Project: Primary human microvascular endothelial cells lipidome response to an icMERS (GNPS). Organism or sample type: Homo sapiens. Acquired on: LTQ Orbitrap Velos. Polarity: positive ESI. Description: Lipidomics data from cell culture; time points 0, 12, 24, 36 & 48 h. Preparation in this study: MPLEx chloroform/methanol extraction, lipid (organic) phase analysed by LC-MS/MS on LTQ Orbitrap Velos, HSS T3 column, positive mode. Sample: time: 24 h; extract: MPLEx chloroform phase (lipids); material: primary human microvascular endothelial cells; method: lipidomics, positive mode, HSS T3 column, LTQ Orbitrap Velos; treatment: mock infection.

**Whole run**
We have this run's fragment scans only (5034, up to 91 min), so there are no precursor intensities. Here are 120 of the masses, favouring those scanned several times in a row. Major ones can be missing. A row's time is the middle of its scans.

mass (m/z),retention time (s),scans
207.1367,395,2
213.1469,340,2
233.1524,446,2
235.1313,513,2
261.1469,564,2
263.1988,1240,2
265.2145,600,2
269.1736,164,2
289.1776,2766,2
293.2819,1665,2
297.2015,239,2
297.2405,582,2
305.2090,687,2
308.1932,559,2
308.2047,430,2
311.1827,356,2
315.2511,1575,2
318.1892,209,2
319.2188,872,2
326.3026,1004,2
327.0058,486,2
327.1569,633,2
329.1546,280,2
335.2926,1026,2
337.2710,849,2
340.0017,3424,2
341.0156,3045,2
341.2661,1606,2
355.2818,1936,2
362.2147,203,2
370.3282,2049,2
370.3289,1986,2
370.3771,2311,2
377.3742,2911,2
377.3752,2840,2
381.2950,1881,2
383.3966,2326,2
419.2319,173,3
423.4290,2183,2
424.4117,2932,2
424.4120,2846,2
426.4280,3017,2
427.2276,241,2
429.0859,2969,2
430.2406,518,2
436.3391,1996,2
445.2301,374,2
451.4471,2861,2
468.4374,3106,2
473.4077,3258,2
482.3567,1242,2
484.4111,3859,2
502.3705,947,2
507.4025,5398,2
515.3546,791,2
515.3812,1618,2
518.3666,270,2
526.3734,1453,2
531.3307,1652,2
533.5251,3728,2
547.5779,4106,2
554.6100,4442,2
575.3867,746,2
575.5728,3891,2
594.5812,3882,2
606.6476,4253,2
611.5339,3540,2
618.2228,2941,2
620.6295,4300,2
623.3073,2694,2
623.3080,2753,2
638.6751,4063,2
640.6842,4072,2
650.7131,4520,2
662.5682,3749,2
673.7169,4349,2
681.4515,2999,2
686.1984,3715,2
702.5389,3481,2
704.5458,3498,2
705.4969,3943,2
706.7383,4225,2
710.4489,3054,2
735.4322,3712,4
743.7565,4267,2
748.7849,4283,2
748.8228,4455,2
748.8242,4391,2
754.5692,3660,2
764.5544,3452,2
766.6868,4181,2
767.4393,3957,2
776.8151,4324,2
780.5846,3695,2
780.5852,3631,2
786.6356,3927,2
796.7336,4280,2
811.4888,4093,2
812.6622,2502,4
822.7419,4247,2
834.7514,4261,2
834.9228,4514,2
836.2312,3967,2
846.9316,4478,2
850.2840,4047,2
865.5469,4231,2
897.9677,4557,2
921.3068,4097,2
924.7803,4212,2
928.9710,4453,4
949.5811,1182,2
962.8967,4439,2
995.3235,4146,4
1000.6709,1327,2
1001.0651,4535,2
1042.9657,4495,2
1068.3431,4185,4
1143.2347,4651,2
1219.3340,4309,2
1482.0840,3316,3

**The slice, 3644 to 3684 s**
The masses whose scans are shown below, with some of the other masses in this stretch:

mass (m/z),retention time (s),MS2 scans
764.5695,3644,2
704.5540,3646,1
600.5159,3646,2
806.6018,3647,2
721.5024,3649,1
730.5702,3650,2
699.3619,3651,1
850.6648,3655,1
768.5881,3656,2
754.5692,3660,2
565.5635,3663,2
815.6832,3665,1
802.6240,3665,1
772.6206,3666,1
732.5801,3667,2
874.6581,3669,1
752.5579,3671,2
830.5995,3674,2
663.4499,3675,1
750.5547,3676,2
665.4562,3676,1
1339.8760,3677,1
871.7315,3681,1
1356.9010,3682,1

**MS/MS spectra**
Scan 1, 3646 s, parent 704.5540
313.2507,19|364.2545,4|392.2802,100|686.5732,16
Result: Ion formula C39H79NO7P+; adduct and structure open. A better scan would help confirm this.

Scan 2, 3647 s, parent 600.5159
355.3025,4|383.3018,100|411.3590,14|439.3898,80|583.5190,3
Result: Ion formula C35H70NO6+; adduct and structure open. Confidence 0.97. Likely class: Glycerolipids. A better scan would help confirm this.

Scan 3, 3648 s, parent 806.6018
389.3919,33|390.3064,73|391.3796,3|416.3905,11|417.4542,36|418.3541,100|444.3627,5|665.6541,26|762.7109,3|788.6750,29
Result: Ion formula C47H85NO7P+; adduct and structure open. A better scan would help confirm this.

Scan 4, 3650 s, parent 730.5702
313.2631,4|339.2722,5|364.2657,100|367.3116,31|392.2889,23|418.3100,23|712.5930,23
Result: Best ion formula, uncertain: C41H81NO7P+.

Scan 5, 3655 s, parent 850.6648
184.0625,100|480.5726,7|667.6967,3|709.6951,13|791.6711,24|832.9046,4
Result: Best ion formula, uncertain: C50H93NO7P+. A better scan would help confirm this. Much of the strong signal is not assigned to this ion.

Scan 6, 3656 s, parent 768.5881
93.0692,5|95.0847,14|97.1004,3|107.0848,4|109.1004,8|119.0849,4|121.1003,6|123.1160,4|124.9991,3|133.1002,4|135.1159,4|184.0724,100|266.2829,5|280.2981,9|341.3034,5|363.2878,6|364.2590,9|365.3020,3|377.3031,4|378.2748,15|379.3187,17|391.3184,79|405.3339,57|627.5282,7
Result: Best ion formula, uncertain: C44H83NO7P+. Confidence 0.83. Likely class: Glycerophospholipids.
Assigned peaks:
- m/z 627.5282 C41H71O4+
- m/z 405.3339 C26H45O3+
- m/z 391.3184 C25H43O3+
- m/z 379.3187 C24H43O3+
- m/z 378.2748 C19H41NO4P+
- m/z 377.3031 C24H41O3+
- m/z 364.2590 C18H39NO4P+
- m/z 363.2878 C23H39O3+
- m/z 341.3034 C21H41O3+
- m/z 280.2981 C19H38N+
- m/z 266.2829 C18H36N+
- m/z 184.0724 C5H15NO4P+
- m/z 135.1159 C10H15+
- m/z 123.1160 C9H15+
- m/z 121.1003 C9H13+
- m/z 109.1004 C8H13+
- m/z 107.0848 C8H11+
- m/z 95.0847 C7H11+
- m/z 93.0692 C7H9+

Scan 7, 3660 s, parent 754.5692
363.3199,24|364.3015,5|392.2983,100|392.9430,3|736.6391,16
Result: Best ion formula, uncertain: C43H81NO7P+.

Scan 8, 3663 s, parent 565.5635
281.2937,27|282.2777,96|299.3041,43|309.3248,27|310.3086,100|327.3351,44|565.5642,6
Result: Likely N-[2-(hexadecanoylamino)ethyl]octadecanamide, CCCCCCCCCCCCCCCCCC(=O)NCCNC(=O)CCCCCCCCCCCCCCC or a close isomer (C36H72N2O2, [M+H]+). Confidence 0.73.
Assigned peaks:
- m/z 565.5642 C36H73N2O2+ (precursor)
- m/z 327.3351 C20H43N2O+
- m/z 310.3086 C20H40NO+
- m/z 309.3248 C20H41N2+
- m/z 299.3041 C18H39N2O+
- m/z 282.2777 C18H36NO+
- m/z 281.2937 C18H37N2+

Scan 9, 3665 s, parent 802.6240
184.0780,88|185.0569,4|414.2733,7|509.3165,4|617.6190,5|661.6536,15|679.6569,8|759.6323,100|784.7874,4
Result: Best ion formula, uncertain: C45H89NO8P+. A better scan would help confirm this.

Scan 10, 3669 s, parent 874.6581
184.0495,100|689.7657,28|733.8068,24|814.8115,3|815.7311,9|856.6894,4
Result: Best ion formula, uncertain: C52H93NO7P+. A better scan would help confirm this.

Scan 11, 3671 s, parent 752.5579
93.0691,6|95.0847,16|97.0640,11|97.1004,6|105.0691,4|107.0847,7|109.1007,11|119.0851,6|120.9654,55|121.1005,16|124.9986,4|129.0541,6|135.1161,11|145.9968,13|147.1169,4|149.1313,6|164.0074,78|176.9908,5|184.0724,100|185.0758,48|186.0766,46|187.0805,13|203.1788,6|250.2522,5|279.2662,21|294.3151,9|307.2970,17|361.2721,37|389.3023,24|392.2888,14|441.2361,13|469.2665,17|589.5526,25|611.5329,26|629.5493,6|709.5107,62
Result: Low-mass fragments fit 149.1313 C11H17+, 135.1161 C10H15+, 129.0541 C6H9O3+, 121.1005 C9H13+, 119.0851 C9H11+, 109.1007 C8H13+, 107.0847 C8H11+, 97.1004 C7H13+, 97.0640 C6H9O+, 95.0847 C7H11+, 93.0691 C7H9+.

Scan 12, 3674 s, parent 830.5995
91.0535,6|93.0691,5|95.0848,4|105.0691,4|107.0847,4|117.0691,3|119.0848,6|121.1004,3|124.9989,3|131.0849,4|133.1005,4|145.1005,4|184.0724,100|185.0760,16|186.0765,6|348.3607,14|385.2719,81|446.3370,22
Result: Ion formula C49H85NO7P+; adduct and structure open. Confidence 0.99.
Assigned peaks:
- m/z 446.3370 C24H49NO4P+
- m/z 385.2719 C25H37O3+
- m/z 348.3607 C24H46N+
- m/z 184.0724 C5H15NO4P+
- m/z 145.1005 C11H13+
- m/z 133.1005 C10H13+
- m/z 131.0849 C10H11+
- m/z 119.0848 C9H11+
- m/z 93.0691 C7H9+
- m/z 91.0535 C7H7+

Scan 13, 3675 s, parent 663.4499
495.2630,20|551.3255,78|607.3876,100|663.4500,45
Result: [M+H]+ of C42H63O4P, probably Tris(2,4-di-tert-butylphenyl)phosphate, CC(C)(C)c1ccc(OP(=O)(Oc2ccc(C(C)(C)C)cc2C(C)(C)C)Oc2ccc(C(C)(C)C)cc2C(C)(C)C)c(C(C)(C)C)c1. Confidence 0.78.
Assigned peaks:
- m/z 663.4500 C42H64O4P+ (precursor)
- m/z 607.3876 C38H56O4P+ (C4H8 lost)
- m/z 551.3255 C34H48O4P+ (C8H16 lost)
- m/z 495.2630 C30H40O4P+ (C12H24 lost)
Structure candidates for C42H63O4P [M+H]+, most likely first:
- Tris(2,4-di-tert-butylphenyl)phosphate, CC(C)(C)c1ccc(OP(=O)(Oc2ccc(C(C)(C)C)cc2C(C)(C)C)Oc2ccc(C(C)(C)C)cc2C(C)(C)C)c(C(C)(C)C)c1 0.78
- none of these 0.22

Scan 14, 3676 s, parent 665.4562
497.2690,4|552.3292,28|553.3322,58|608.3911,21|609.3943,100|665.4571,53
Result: Best ion formula, uncertain: C42H64O4P+. What was isolated is the M+2 isotope of that ion.

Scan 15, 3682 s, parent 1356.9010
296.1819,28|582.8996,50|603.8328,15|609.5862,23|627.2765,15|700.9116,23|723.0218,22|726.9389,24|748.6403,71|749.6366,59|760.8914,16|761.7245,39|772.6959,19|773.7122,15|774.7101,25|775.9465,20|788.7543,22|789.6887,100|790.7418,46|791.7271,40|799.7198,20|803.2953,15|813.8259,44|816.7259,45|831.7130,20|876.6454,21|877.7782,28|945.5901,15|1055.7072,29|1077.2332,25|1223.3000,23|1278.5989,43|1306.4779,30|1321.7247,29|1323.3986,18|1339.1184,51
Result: Best ion formula, uncertain: C68H130N3O23+. This ion alone may not settle the call. Much of the strong signal is not assigned to this ion.

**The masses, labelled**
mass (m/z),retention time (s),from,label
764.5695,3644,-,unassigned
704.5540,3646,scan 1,probably C39H79NO7P+
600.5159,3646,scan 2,probably C35H70NO6+
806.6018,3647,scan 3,probably C47H85NO7P+
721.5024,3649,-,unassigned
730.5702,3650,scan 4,tentatively C41H81NO7P+
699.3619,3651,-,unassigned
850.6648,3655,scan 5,tentatively C50H93NO7P+ (the spectrum may be mixed)
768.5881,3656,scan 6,tentatively C44H83NO7P+
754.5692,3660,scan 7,tentatively C43H81NO7P+
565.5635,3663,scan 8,"likely N-[2-(hexadecanoylamino)ethyl]octadecanamide or an isomer, C36H72N2O2 [M+H]+, usually a lab contaminant"
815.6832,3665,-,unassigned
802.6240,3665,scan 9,tentatively C45H89NO8P+
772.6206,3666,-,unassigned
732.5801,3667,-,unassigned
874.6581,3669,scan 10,tentatively C52H93NO7P+
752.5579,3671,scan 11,unassigned
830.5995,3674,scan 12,C49H85NO7P+
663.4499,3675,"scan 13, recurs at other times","likely Tris(2,4-di-tert-butylphenyl)phosphate, C42H63O4P [M+H]+, usually a lab contaminant (perhaps background, or a peak's tail)"
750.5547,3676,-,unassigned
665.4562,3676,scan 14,perhaps an isotope peak of C42H64O4P+
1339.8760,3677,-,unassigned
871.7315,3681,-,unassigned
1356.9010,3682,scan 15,tentatively C68H130N3O23+ (the spectrum may be mixed)